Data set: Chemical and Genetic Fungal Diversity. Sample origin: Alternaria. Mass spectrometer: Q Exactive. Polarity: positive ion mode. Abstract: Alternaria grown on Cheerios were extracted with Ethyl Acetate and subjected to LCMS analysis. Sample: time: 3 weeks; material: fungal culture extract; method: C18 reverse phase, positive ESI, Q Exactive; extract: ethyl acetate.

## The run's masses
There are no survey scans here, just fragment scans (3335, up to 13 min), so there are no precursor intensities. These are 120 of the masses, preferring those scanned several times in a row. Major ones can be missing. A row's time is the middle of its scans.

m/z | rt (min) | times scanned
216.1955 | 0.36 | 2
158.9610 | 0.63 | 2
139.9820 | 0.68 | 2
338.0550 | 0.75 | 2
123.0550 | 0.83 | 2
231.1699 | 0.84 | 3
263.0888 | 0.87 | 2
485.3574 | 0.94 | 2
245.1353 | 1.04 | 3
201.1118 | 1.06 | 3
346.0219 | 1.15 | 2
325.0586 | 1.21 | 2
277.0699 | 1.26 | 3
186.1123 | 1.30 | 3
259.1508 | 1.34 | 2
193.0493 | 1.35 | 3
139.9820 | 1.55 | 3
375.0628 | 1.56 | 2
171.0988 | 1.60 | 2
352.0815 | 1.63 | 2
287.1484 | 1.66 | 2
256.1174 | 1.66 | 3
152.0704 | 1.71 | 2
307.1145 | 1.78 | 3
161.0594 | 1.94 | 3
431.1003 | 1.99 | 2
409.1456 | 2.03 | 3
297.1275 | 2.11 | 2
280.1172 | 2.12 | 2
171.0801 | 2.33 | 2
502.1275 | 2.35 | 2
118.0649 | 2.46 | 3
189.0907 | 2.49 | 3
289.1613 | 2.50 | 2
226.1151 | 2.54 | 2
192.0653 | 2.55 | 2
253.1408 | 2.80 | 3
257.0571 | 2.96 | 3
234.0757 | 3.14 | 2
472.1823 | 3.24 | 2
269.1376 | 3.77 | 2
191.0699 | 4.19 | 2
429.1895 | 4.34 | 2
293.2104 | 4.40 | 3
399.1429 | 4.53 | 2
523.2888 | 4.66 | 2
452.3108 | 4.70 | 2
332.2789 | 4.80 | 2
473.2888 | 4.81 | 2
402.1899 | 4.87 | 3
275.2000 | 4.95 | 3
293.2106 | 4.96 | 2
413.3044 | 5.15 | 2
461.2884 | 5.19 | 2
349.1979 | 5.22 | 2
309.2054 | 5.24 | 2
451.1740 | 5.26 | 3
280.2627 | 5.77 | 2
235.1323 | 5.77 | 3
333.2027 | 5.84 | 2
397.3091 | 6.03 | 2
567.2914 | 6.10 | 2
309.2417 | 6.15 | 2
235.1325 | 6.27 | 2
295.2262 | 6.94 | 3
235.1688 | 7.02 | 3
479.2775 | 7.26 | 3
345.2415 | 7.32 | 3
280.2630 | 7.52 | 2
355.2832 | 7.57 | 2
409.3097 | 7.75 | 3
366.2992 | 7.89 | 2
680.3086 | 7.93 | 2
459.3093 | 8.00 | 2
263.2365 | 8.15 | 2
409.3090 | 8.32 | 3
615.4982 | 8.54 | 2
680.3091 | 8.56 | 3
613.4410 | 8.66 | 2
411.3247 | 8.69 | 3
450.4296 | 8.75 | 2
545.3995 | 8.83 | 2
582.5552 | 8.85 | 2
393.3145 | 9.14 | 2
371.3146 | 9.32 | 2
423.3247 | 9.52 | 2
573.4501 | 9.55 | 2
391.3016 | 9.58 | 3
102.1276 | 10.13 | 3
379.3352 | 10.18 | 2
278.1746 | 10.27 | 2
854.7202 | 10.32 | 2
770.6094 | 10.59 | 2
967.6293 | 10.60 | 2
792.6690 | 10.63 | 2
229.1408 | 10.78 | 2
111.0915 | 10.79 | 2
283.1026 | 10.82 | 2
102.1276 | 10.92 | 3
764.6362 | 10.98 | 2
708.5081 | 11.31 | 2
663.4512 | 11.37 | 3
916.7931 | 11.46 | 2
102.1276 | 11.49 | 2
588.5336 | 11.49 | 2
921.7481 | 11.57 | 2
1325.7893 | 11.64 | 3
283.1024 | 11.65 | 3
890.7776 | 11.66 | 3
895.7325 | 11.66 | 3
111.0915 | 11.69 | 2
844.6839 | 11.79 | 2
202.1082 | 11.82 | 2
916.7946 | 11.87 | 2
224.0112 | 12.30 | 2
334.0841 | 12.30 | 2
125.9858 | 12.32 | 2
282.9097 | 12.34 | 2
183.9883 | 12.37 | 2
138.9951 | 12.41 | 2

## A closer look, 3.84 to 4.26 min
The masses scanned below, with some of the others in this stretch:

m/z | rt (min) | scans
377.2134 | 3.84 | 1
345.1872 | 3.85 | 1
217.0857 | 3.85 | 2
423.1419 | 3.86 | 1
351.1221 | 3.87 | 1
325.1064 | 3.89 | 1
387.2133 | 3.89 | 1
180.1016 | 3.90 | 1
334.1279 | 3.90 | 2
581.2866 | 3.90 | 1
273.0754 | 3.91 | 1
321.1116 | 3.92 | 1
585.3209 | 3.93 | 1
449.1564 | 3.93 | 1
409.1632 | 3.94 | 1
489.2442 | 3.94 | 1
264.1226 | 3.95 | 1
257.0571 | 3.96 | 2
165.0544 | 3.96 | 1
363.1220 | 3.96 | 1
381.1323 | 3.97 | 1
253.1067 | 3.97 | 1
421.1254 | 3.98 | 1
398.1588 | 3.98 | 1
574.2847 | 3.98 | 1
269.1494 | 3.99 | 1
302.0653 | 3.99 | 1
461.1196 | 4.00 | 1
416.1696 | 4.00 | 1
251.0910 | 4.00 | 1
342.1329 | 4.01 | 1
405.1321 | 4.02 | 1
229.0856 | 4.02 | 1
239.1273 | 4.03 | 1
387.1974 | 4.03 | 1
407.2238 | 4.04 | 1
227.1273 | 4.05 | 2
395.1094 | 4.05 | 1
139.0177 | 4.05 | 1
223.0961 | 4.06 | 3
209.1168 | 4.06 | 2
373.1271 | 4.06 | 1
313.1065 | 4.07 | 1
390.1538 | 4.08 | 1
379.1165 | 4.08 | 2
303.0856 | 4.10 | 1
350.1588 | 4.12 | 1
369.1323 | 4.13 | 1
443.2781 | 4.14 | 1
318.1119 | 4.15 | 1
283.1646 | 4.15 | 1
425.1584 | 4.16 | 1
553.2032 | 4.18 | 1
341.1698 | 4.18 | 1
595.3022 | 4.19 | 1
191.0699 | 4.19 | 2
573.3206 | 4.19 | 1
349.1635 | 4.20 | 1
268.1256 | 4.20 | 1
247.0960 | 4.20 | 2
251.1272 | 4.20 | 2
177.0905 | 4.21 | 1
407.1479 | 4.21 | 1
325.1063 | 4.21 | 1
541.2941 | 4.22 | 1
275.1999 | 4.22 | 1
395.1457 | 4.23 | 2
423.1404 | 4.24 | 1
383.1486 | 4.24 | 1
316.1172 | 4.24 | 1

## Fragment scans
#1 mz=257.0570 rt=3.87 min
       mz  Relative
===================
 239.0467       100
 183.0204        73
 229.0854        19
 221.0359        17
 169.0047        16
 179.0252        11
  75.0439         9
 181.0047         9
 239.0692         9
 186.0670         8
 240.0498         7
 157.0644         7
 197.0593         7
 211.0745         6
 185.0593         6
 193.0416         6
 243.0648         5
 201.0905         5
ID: C12H14ClO4+; most likely C12H13ClO4 as [M+H]+. No structure assigned. (p = 0.84).
Annotated peaks: 75.0439: C3H7O2+ | 157.0644: C11H9O+ | 169.0047: C8H6ClO2+ (C4H8O2 lost) | 179.0252: C10H8ClO+ (C2H6O3 lost) | 181.0047: C9H6ClO2+ (C3H8O2 lost) | 183.0204: C9H8ClO2+ (C3H6O2 lost) | 185.0593: C12H9O2+ | 193.0416: C11H10ClO+ (CH2O2 + H2O lost) | 221.0359: C12H10ClO2+ (2 H2O lost) | 239.0467: C12H12ClO3+ (H2O lost)

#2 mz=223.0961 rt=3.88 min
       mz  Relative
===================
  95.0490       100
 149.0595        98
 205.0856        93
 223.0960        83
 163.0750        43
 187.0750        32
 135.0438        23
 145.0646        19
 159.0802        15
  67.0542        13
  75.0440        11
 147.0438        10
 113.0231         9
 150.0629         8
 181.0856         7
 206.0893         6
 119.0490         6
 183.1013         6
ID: The ion is C12H15O4+. (p = 1.00).
Annotated peaks: 67.0542: C5H7+ | 75.0440: C3H7O2+ | 95.0490: C6H7O+ | 113.0231: C5H5O3+ | 119.0490: C8H7O+ | 135.0438: C8H7O2+ (C4H8O2 lost) | 145.0646: C10H9O+ (C2H6O3 lost) | 147.0438: C9H7O2+ (C3H8O2 lost) | 149.0595: C9H9O2+ (C3H6O2 lost) | 159.0802: C11H11O+ (CH2O2 + H2O lost) | 163.0750: C10H11O2+ (C2H4O2 lost) | 181.0856: C10H13O3+ (C2H2O lost) | 187.0750: C12H11O2+ (2 H2O lost) | 205.0856: C12H13O3+ (H2O lost) | 223.0960: C12H15O4+ precursor

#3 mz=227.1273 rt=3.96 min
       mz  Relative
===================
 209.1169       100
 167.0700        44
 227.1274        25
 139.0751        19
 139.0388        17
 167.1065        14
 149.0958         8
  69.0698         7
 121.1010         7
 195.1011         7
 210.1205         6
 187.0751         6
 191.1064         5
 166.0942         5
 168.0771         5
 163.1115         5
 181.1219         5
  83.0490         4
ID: C12H19O4+; most likely C12H18O4 as [M+H]+. No structure assigned. (p = 0.97). Likely class: Pyrans.
Annotated peaks: 69.0698: C5H9+ | 83.0490: C5H7O+ | 121.1010: C9H13+ | 139.0388: C7H7O3+ (C5H12O lost) | 139.0751: C8H11O2+ (C4H8O2 lost) | 149.0958: C10H13O+ (C2H6O3 lost) | 163.1115: C11H15O+ (CH2O2 + H2O lost) | 167.0700: C9H11O3+ (C3H8O lost) | 167.1065: C10H15O2+ (C2H4O2 lost) | 181.1219: C11H17O2+ (CH2O2 lost) | 191.1064: C12H15O2+ (2 H2O lost) | 195.1011: C11H15O3+ (CH4O lost) | 209.1169: C12H17O3+ (H2O lost) | 227.1274: C12H19O4+ precursor
Candidates for C12H18O4 [M+H]+, with the chance of each: Scopupyrone, COc1cc(C(C)CC(C)O)oc(=O)c1C (31%) | other (69%)

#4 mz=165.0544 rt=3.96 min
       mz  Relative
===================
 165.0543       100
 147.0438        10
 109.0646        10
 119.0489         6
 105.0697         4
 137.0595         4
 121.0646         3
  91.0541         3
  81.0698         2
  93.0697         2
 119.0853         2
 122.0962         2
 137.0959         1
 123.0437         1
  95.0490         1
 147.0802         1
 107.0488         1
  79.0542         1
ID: The ion is C9H9O3+. (p = 1.00).
Annotated peaks: 79.0542: C6H7+ (C3H2O3 lost) | 81.0698: C6H9+ (C3O3 lost) | 91.0541: C7H7+ (C2H2O3 lost) | 93.0697: C7H9+ (C2O3 lost) | 95.0490: C6H7O+ (C3H2O2 lost) | 107.0488: C7H7O+ (C2H2O2 lost) | 109.0646: C7H9O+ (C2O2 lost) | 119.0489: C8H7O+ (CH2O2 lost) | 121.0646: C8H9O+ (CO2 lost) | 123.0437: C7H7O2+ (C2H2O lost) | 137.0595: C8H9O2+ (CO lost) | 147.0438: C9H7O2+ (H2O lost) | 165.0543: C9H9O3+ precursor

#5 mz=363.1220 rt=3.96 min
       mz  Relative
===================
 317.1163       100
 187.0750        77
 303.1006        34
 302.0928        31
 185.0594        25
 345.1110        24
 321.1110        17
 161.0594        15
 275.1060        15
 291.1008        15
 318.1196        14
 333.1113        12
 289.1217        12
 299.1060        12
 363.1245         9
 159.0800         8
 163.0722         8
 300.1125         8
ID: The ion is C22H19O5+. (p = 1.00).
Annotated peaks: 159.0800: C11H11O+ | 161.0594: C10H9O2+ | 185.0594: C12H9O2+ | 187.0750: C12H11O2+ | 275.1060: C19H15O2+ (C3H4O3 lost) | 289.1217: C20H17O2+ (C2H2O3 lost) | 291.1008: C19H15O3+ (C3H4O2 lost) | 299.1060: C21H15O2+ (CH2O2 + H2O lost) | 302.0928: C20H14O3+• | 303.1006: C20H15O3+ (C2H4O2 lost) | 317.1163: C21H17O3+ (CH2O2 lost) | 321.1110: C20H17O4+ (C2H2O lost) | 333.1113: C21H17O4+ (CH2O lost) | 345.1110: C22H17O4+ (H2O lost) | 363.1245: C22H19O5+ precursor

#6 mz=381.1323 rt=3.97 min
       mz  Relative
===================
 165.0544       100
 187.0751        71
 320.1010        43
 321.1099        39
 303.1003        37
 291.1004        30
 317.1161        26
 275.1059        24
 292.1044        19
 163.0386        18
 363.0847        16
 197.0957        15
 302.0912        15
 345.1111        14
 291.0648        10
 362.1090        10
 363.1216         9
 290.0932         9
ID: The ion is C22H21O6+. (p = 0.94).
Annotated peaks: 163.0386: C9H7O3+ | 165.0544: C9H9O3+ | 187.0751: C12H11O2+ | 197.0957: C14H13O+ | 275.1059: C19H15O2+ | 291.0648: C18H11O4+ (C4H10O2 lost) | 291.1004: C19H15O3+ (C3H6O3 lost) | 303.1003: C20H15O3+ (C2H6O3 lost) | 317.1161: C21H17O3+ (CH2O2 + H2O lost) | 345.1111: C22H17O4+ (2 H2O lost) | 363.1216: C22H19O5+ (H2O lost)

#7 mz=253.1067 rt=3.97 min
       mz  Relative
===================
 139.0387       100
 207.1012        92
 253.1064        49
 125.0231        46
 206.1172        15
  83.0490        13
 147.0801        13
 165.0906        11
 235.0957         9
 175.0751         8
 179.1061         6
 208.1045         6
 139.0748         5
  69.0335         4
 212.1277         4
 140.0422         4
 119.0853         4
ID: C13H17O5+; most likely C13H16O5 as [M+H]+. No structure assigned. (p = 0.97).
Annotated peaks: 69.0335: C4H5O+ | 83.0490: C5H7O+ | 125.0231: C6H5O3+ | 139.0387: C7H7O3+ | 139.0748: C8H11O2+ | 147.0801: C10H11O+ | 165.0906: C10H13O2+ (C3H4O3 lost) | 175.0751: C11H11O2+ (C2H6O3 lost) | 179.1061: C11H15O2+ (C2H2O3 lost) | 207.1012: C12H15O3+ (CH2O2 lost) | 235.0957: C13H15O4+ (H2O lost) | 253.1064: C13H17O5+ precursor

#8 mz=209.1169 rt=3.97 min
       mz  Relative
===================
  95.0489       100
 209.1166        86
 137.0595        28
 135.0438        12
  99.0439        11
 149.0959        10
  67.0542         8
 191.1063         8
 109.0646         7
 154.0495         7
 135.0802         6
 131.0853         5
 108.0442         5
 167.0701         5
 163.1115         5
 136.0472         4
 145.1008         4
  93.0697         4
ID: The ion is C12H17O3+. (p = 1.00).
Annotated peaks: 67.0542: C5H7+ | 95.0489: C6H7O+ | 99.0439: C5H7O2+ | 109.0646: C7H9O+ | 131.0853: C10H11+ (C2H6O3 lost) | 135.0438: C8H7O2+ (C4H10O lost) | 135.0802: C9H11O+ (C3H6O2 lost) | 137.0595: C8H9O2+ (C4H8O lost) | 145.1008: C11H13+ (CH2O2 + H2O lost) | 149.0959: C10H13O+ (C2H4O2 lost) | 163.1115: C11H15O+ (CH2O2 lost) | 167.0701: C9H11O3+ (C3H6 lost) | 191.1063: C12H15O2+ (H2O lost) | 209.1166: C12H17O3+ precursor

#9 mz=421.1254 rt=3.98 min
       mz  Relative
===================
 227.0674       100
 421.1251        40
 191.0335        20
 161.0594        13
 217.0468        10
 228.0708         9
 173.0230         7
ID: Best ion formula, uncertain: C22H22NaO7+. (p = 0.51).
Annotated peaks: 161.0594: C10H9O2+ | 191.0335: C10H7O4+ | 217.0468: C10H10NaO4+ | 227.0674: C12H12NaO3+ | 421.1251: C22H22NaO7+ precursor

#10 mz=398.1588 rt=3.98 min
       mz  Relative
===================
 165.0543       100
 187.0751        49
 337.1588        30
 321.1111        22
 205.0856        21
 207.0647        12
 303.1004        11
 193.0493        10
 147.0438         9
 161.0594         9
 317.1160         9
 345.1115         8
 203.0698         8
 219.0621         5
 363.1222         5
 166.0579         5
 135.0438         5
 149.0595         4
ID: C22H24NO6+; most likely C22H20O6 as [M+NH4]+. No structure assigned. (p = 0.97).
Annotated peaks: 135.0438: C8H7O2+ | 147.0438: C9H7O2+ | 149.0595: C9H9O2+ | 161.0594: C10H9O2+ | 165.0543: C9H9O3+ | 187.0751: C12H11O2+ | 193.0493: C10H9O4+ | 203.0698: C12H11O3+ | 205.0856: C12H13O3+ | 207.0647: C11H11O4+ | 303.1004: C20H15O3+ | 317.1160: C21H17O3+ | 321.1111: C20H17O4+ (C2H7NO2 lost) | 345.1115: C22H17O4+ (2 H2O + NH3 lost) | 363.1222: C22H19O5+ (H2O + NH3 lost)

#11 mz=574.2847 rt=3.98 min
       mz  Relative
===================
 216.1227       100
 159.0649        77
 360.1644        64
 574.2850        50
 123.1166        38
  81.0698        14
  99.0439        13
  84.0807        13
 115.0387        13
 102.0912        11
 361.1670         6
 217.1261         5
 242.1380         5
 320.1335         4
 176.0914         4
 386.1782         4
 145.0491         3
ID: Best ion formula, uncertain: C27H44NO12+. (p = 0.78).
Annotated peaks: 81.0698: C6H9+ | 84.0807: C5H10N+ | 99.0439: C5H7O2+ | 102.0912: C5H12NO+ | 115.0387: C5H7O3+ | 123.1166: C9H15+ | 159.0649: C7H11O4+ | 216.1227: C10H18NO4+ | 242.1380: C12H20NO4+ | 360.1644: C16H26NO8+ | 574.2850: C27H44NO12+ precursor

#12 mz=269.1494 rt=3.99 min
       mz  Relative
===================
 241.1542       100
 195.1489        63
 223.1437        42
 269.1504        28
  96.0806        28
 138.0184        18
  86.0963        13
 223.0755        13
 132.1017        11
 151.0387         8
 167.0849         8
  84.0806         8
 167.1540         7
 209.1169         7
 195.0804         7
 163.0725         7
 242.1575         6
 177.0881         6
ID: C13H21N2O4+; most likely C13H20N2O4 as [M+H]+. No structure assigned. (p = 0.93).
Annotated peaks: 84.0806: C5H10N+ | 86.0963: C5H12N+ | 96.0806: C6H10N+ | 132.1017: C6H14NO2+ | 138.0184: C6H4NO3+ | 151.0387: C8H7O3+ | 167.1540: C10H19N2+ | 195.1489: C11H19N2O+ (C2H2O3 lost) | 209.1169: C12H17O3+ (CH4N2O lost) | 223.1437: C12H19N2O2+ (CH2O2 lost) | 241.1542: C12H21N2O3+ (CO lost) | 269.1504: C13H21N2O4+ precursor
Candidates for C13H20N2O4 [M+H]+, with the chance of each: Gramipiperazine B, CCC(C)C1NC(=O)C2CCCC(C(=O)O)N2C1=O (25%) | CC(C)CC1NC(=O)C2CCCC(C(=O)O)N2C1=O (in silico) (3%) | other (72%)

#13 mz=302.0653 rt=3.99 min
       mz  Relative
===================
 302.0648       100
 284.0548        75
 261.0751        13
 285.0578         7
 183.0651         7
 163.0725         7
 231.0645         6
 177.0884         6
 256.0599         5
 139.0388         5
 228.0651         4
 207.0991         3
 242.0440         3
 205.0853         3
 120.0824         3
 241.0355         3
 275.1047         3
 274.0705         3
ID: C15H12NO6+; most likely C15H11NO6 as [M+H]+. No structure assigned. (p = 0.95).
Annotated peaks: 139.0388: C7H7O3+ | 228.0651: C13H10NO3+ (C2H2O3 lost) | 231.0645: C13H11O4+ (C2HNO2 lost) | 256.0599: C14H10NO4+ (CH2O2 lost) | 284.0548: C15H10NO5+ (H2O lost) | 302.0648: C15H12NO6+ precursor

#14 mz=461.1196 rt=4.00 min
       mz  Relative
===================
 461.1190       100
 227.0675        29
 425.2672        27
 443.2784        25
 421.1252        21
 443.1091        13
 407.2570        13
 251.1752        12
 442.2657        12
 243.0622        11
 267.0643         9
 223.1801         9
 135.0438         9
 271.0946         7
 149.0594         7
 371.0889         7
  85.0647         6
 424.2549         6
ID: Best ion formula, uncertain: C24H22NaO8+. (p = 0.59).
Annotated peaks: 85.0647: C5H9O+ | 135.0438: C8H7O2+ | 149.0594: C9H9O2+ | 227.0675: C12H12NaO3+ | 243.0622: C12H12NaO4+ | 267.0643: C16H11O4+ | 371.0889: C21H16NaO5+ (C3H6O3 lost) | 443.1091: C24H20NaO7+ (H2O lost) | 461.1190: C24H22NaO8+ precursor

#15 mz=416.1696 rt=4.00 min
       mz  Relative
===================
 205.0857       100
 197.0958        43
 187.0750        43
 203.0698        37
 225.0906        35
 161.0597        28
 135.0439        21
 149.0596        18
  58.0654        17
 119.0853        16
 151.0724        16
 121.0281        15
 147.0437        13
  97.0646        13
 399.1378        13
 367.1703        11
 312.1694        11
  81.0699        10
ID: C22H26NO7+; most likely C22H25NO7 as [M+H]+. No structure assigned. (p = 0.82).
Annotated peaks: 58.0654: C3H8N+ | 81.0699: C6H9+ | 97.0646: C6H9O+ | 119.0853: C9H11+ | 121.0281: C7H5O2+ | 135.0439: C8H7O2+ | 147.0437: C9H7O2+ | 149.0596: C9H9O2+ | 161.0597: C10H9O2+ | 187.0750: C12H11O2+ | 197.0958: C14H13O+ | 203.0698: C12H11O3+ | 205.0857: C12H13O3+ | 225.0906: C15H13O2+

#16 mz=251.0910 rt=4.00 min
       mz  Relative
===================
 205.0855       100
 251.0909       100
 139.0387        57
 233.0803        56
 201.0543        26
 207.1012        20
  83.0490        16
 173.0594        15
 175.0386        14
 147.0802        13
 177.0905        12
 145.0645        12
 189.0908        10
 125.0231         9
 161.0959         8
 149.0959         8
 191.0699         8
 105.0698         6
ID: C13H15O5+; most likely C13H14O5 as [M+H]+. No structure assigned. (p = 0.95).
Annotated peaks: 83.0490: C5H7O+ | 105.0698: C8H9+ | 125.0231: C6H5O3+ | 139.0387: C7H7O3+ | 145.0645: C10H9O+ | 147.0802: C10H11O+ | 149.0959: C10H13O+ | 161.0959: C11H13O+ (C2H2O4 lost) | 173.0594: C11H9O2+ (C2H6O3 lost) | 175.0386: C10H7O3+ (C3H8O2 lost) | 177.0905: C11H13O2+ (C2H2O3 lost) | 189.0908: C12H13O2+ (CH2O3 lost) | 191.0699: C11H11O3+ (C2H4O2 lost) | 201.0543: C12H9O3+ | 205.0855: C12H13O3+ (CH2O2 lost) | 207.1012: C12H15O3+ (CO2 lost) | 233.0803: C13H13O4+ (H2O lost) | 251.0909: C13H15O5+ precursor

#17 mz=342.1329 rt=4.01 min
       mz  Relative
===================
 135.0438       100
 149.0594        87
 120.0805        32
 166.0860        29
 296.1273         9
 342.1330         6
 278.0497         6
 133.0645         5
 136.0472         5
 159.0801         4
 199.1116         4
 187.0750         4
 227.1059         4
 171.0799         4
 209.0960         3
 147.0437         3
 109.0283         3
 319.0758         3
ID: C19H20NO5+; most likely C19H19NO5 as [M+H]+. No structure assigned. (p = 0.95). Likely class: Carboxylic acids and derivatives.
Annotated peaks: 120.0805: C8H10N+ | 133.0645: C9H9O+ | 135.0438: C8H7O2+ | 149.0594: C9H9O2+ | 159.0801: C11H11O+ | 166.0860: C9H12NO2+ | 199.1116: C14H15O+ | 296.1273: C18H18NO3+ (CH2O2 lost) | 342.1330: C19H20NO5+ precursor

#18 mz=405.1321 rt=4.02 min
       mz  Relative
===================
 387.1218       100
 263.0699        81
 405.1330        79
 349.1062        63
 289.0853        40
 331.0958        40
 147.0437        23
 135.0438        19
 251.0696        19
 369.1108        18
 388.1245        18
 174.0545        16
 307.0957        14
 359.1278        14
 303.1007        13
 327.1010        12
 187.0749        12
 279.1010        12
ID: C24H21O6+; most likely C24H20O6 as [M+H]+. No structure assigned. (p = 0.88).
Annotated peaks: 135.0438: C8H7O2+ | 147.0437: C9H7O2+ | 187.0749: C12H11O2+ | 251.0696: C16H11O3+ | 263.0699: C17H11O3+ | 279.1010: C18H15O3+ | 289.0853: C19H13O3+ | 303.1007: C20H15O3+ | 307.0957: C19H15O4+ (C5H6O2 lost) | 327.1010: C22H15O3+ (C2H6O3 lost) | 331.0958: C21H15O4+ (C3H6O2 lost) | 349.1062: C21H17O5+ (C3H4O lost) | 359.1278: C23H19O4+ (CH2O2 lost) | 369.1108: C24H17O4+ (2 H2O lost) | 387.1218: C24H19O5+ (H2O lost) | 405.1330: C24H21O6+ precursor

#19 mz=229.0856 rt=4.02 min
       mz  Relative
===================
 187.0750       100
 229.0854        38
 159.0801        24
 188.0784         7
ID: The ion is C14H13O3+. (p = 1.00).
Annotated peaks: 159.0801: C11H11O+ (C3H2O2 lost) | 187.0750: C12H11O2+ (C2H2O lost) | 229.0854: C14H13O3+ precursor

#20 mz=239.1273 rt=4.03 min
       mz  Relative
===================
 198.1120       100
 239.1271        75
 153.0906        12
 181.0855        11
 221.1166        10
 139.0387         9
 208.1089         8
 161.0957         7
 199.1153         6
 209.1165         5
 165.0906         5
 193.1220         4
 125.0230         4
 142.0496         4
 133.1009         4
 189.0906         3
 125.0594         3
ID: C13H19O4+; most likely C13H18O4 as [M+H]+. No structure assigned.

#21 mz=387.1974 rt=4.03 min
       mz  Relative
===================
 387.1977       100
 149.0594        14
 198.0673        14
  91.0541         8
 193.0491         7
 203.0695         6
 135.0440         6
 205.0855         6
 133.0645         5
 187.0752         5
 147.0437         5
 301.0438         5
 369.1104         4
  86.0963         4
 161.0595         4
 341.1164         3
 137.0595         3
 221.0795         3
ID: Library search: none. No formula scored well. Fragments with one fitting formula: 137.0595 C8H9O2+, 91.0541 C7H7+, 86.0963 C5H12N+. Commonly read as 91.0541 (benzyl or tropylium), 86.0963 (leucine or isoleucine immonium), though other structures fit.

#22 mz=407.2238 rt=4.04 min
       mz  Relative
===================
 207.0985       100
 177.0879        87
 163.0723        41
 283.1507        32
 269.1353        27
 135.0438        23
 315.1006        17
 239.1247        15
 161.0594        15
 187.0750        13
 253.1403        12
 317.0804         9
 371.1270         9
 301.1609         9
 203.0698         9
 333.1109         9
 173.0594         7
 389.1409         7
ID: C15H31N6O7+; most likely C15H30N6O7 as [M+H]+. No structure assigned. (p = 0.72).
Annotated peaks: 135.0438: C8H7O2+ | 161.0594: C10H9O2+ | 163.0723: C6H7N6+ | 173.0594: C11H9O2+ | 177.0879: C7H9N6+ | 207.0985: C8H11N6O+ | 301.1609: C11H21N6O4+
Candidates for C15H30N6O7 [M+H]+, with the chance of each: COCOCN(COC)c1nc(N(CO)COC)nc(N(COC)COC)n1 (49%) | other (51%)

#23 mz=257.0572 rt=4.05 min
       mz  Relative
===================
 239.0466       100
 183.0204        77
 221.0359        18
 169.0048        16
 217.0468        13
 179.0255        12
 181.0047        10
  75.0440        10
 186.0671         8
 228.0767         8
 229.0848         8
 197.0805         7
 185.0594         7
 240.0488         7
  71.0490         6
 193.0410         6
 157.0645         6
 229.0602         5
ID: C12H14ClO4+; most likely C12H13ClO4 as [M+H]+. No structure assigned. (p = 0.84).
Annotated peaks: 71.0490: C4H7O+ | 75.0440: C3H7O2+ | 157.0645: C11H9O+ | 169.0048: C8H6ClO2+ (C4H8O2 lost) | 179.0255: C10H8ClO+ (C2H6O3 lost) | 181.0047: C9H6ClO2+ (C3H8O2 lost) | 183.0204: C9H8ClO2+ (C3H6O2 lost) | 185.0594: C12H9O2+ | 193.0410: C11H10ClO+ (CH2O2 + H2O lost) | 197.0805: C10H13O4+ (C2HCl lost) | 221.0359: C12H10ClO2+ (2 H2O lost) | 239.0466: C12H12ClO3+ (H2O lost)

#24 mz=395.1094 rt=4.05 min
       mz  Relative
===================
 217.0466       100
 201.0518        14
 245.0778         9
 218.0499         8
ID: Best ion formula, uncertain: C20H20NaO7+. (p = 0.53).
Annotated peaks: 201.0518: C10H10NaO3+ | 217.0466: C10H10NaO4+ | 245.0778: C12H14NaO4+

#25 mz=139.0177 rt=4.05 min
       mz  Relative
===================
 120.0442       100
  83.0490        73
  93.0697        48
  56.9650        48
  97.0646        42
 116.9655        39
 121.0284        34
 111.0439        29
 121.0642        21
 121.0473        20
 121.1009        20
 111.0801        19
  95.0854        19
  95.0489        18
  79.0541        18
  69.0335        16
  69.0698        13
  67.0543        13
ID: Likely calcium adduct ion: CaC4H7N2O+. This scan alone may not settle the call. (p = 0.77)

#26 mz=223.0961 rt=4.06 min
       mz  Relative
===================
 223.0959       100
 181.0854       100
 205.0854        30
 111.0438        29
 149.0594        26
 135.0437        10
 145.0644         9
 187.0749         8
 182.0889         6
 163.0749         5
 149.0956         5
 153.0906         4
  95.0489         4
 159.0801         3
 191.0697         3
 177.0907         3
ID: The ion is C12H15O4+. (p = 1.00).
Annotated peaks: 111.0438: C6H7O2+ | 135.0437: C8H7O2+ (C4H8O2 lost) | 145.0644: C10H9O+ (C2H6O3 lost) | 149.0594: C9H9O2+ (C3H6O2 lost) | 149.0956: C10H13O+ (C2H2O3 lost) | 163.0749: C10H11O2+ (C2H4O2 lost) | 181.0854: C10H13O3+ (C2H2O lost) | 187.0749: C12H11O2+ (2 H2O lost) | 205.0854: C12H13O3+ (H2O lost) | 223.0959: C12H15O4+ precursor

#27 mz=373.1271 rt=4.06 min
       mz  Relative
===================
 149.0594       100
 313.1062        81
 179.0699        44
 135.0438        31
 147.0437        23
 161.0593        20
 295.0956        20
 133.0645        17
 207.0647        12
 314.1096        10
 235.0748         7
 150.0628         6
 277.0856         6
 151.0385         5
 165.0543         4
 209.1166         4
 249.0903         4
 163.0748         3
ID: Best ion formula, uncertain: C20H21O7+. (p = 0.77).
Annotated peaks: 133.0645: C9H9O+ | 135.0438: C8H7O2+ | 147.0437: C9H7O2+ | 149.0594: C9H9O2+ | 151.0385: C8H7O3+ | 161.0593: C10H9O2+ | 165.0543: C9H9O3+ | 179.0699: C10H11O3+ | 207.0647: C11H11O4+ | 209.1166: C12H17O3+ | 235.0748: C16H11O2+ | 277.0856: C18H13O3+ | 295.0956: C18H15O4+ (C2H6O3 lost) | 313.1062: C18H17O5+ (C2H4O2 lost)

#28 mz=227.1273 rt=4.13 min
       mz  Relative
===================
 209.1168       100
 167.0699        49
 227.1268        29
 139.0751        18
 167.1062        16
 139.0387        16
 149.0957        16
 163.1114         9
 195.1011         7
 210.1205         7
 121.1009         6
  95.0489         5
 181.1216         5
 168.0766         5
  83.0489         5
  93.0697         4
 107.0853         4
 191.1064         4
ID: C12H19O4+; most likely C12H18O4 as [M+H]+. No structure assigned. (p = 0.97). Likely class: Pyrans.
Annotated peaks: 83.0489: C5H7O+ | 93.0697: C7H9+ | 95.0489: C6H7O+ | 107.0853: C8H11+ | 121.1009: C9H13+ | 139.0387: C7H7O3+ (C5H12O lost) | 139.0751: C8H11O2+ (C4H8O2 lost) | 149.0957: C10H13O+ (C2H6O3 lost) | 163.1114: C11H15O+ (CH2O2 + H2O lost) | 167.0699: C9H11O3+ (C3H8O lost) | 167.1062: C10H15O2+ (C2H4O2 lost) | 181.1216: C11H17O2+ (CH2O2 lost) | 191.1064: C12H15O2+ (2 H2O lost) | 195.1011: C11H15O3+ (CH4O lost) | 209.1168: C12H17O3+ (H2O lost) | 227.1268: C12H19O4+ precursor
Candidates for C12H18O4 [M+H]+, with the chance of each: Scopupyrone, COc1cc(C(C)CC(C)O)oc(=O)c1C (31%) | other (69%)

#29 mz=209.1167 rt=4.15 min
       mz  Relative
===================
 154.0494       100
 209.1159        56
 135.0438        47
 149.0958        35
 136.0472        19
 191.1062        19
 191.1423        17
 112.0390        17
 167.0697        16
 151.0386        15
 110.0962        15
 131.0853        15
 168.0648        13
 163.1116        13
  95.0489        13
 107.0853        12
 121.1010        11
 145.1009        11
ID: The ion is C12H17O3+. (p = 0.99).
Annotated peaks: 95.0489: C6H7O+ | 107.0853: C8H11+ | 121.1010: C9H13+ (C3H4O3 lost) | 131.0853: C10H11+ (C2H6O3 lost) | 135.0438: C8H7O2+ (C4H10O lost) | 145.1009: C11H13+ (CH2O2 + H2O lost) | 149.0958: C10H13O+ (C2H4O2 lost) | 151.0386: C8H7O3+ (C4H10 lost) | 163.1116: C11H15O+ (CH2O2 lost) | 167.0697: C9H11O3+ (C3H6 lost) | 191.1062: C12H15O2+ (H2O lost) | 209.1159: C12H17O3+ precursor
Candidates for C12H16O3 [M+H]+, with the chance of each: Oudenone, CCCC1CCC(=C2C(=O)CCC2=O)O1 (14%) | 2-[4-oxo-5-[(Z)-pent-2-enyl]cyclopent-2-en-1-yl]acetic acid, CCC=CCC1C(=O)C=CC1CC(=O)O (9%) | other (77%)

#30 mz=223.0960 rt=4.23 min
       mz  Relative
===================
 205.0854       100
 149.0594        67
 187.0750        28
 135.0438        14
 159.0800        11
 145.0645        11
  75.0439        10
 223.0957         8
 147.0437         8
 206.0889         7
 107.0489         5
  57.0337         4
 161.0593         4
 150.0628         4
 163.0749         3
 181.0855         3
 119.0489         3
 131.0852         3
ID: The ion is C12H15O4+. (p = 1.00).
Annotated peaks: 57.0337: C3H5O+ | 75.0439: C3H7O2+ | 107.0489: C7H7O+ | 135.0438: C8H7O2+ (C4H8O2 lost) | 145.0645: C10H9O+ (C2H6O3 lost) | 147.0437: C9H7O2+ (C3H8O2 lost) | 149.0594: C9H9O2+ (C3H6O2 lost) | 159.0800: C11H11O+ (CH2O2 + H2O lost) | 161.0593: C10H9O2+ (C2H6O2 lost) | 187.0750: C12H11O2+ (2 H2O lost) | 205.0854: C12H13O3+ (H2O lost) | 223.0957: C12H15O4+ precursor

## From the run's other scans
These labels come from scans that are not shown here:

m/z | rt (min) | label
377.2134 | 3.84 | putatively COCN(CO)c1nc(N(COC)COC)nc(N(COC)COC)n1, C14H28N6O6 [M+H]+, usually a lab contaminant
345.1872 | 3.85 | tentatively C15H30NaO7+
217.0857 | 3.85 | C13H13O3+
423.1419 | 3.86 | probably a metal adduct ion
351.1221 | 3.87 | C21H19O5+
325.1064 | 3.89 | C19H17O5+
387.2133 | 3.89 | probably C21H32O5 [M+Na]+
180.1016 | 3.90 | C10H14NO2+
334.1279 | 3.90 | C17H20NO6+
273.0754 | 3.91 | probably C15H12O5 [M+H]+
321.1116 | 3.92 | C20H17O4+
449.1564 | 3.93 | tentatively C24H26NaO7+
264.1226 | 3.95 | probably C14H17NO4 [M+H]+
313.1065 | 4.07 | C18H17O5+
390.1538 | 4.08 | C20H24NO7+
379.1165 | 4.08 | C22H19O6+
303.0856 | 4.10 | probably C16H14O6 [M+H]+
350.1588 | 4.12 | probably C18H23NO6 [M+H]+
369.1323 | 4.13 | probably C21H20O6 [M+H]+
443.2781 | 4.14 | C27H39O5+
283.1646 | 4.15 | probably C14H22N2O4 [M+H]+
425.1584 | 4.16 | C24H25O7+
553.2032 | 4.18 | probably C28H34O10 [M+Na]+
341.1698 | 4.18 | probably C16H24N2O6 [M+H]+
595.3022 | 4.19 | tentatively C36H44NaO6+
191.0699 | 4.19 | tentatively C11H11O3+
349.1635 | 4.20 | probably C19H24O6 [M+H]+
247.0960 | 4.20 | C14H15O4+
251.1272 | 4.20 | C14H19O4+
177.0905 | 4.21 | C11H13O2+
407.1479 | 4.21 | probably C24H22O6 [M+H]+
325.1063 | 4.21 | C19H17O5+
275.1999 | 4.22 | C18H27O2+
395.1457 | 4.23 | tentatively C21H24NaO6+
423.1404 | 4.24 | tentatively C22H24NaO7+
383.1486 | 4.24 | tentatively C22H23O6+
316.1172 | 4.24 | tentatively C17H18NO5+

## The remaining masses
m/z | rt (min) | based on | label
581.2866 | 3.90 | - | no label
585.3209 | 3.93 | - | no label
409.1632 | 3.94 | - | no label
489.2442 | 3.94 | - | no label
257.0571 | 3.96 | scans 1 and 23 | probably C12H13ClO4 [M+H]+
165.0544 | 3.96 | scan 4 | C9H9O3+
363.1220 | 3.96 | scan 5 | C22H19O5+
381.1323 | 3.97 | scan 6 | C22H21O6+
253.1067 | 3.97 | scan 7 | probably C13H16O5 [M+H]+
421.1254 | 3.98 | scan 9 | tentatively C22H22NaO7+
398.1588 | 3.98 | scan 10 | probably C22H20O6 [M+NH4]+
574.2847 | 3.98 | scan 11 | tentatively C27H44NO12+
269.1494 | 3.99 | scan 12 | probably C13H20N2O4 [M+H]+
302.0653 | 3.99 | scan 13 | probably C15H11NO6 [M+H]+
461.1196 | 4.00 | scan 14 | tentatively C24H22NaO8+
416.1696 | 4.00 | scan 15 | probably C22H25NO7 [M+H]+
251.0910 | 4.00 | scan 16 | probably C13H14O5 [M+H]+
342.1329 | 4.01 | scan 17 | probably C19H19NO5 [M+H]+
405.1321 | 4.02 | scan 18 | probably C24H20O6 [M+H]+
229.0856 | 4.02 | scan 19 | C14H13O3+
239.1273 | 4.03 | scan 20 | probably C13H18O4 [M+H]+
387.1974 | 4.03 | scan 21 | no label
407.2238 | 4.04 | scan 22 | probably C15H30N6O7 [M+H]+
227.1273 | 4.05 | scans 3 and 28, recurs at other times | probably C12H18O4 [M+H]+ (perhaps background, or a peak's tail)
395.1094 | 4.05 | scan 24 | tentatively C20H20NaO7+
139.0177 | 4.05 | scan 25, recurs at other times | probably a calcium adduct ion (perhaps background, or a peak's tail)
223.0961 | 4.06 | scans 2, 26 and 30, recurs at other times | C12H15O4+ (perhaps background, or a peak's tail)
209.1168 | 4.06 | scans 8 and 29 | C12H17O3+
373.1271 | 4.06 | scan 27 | tentatively C20H21O7+
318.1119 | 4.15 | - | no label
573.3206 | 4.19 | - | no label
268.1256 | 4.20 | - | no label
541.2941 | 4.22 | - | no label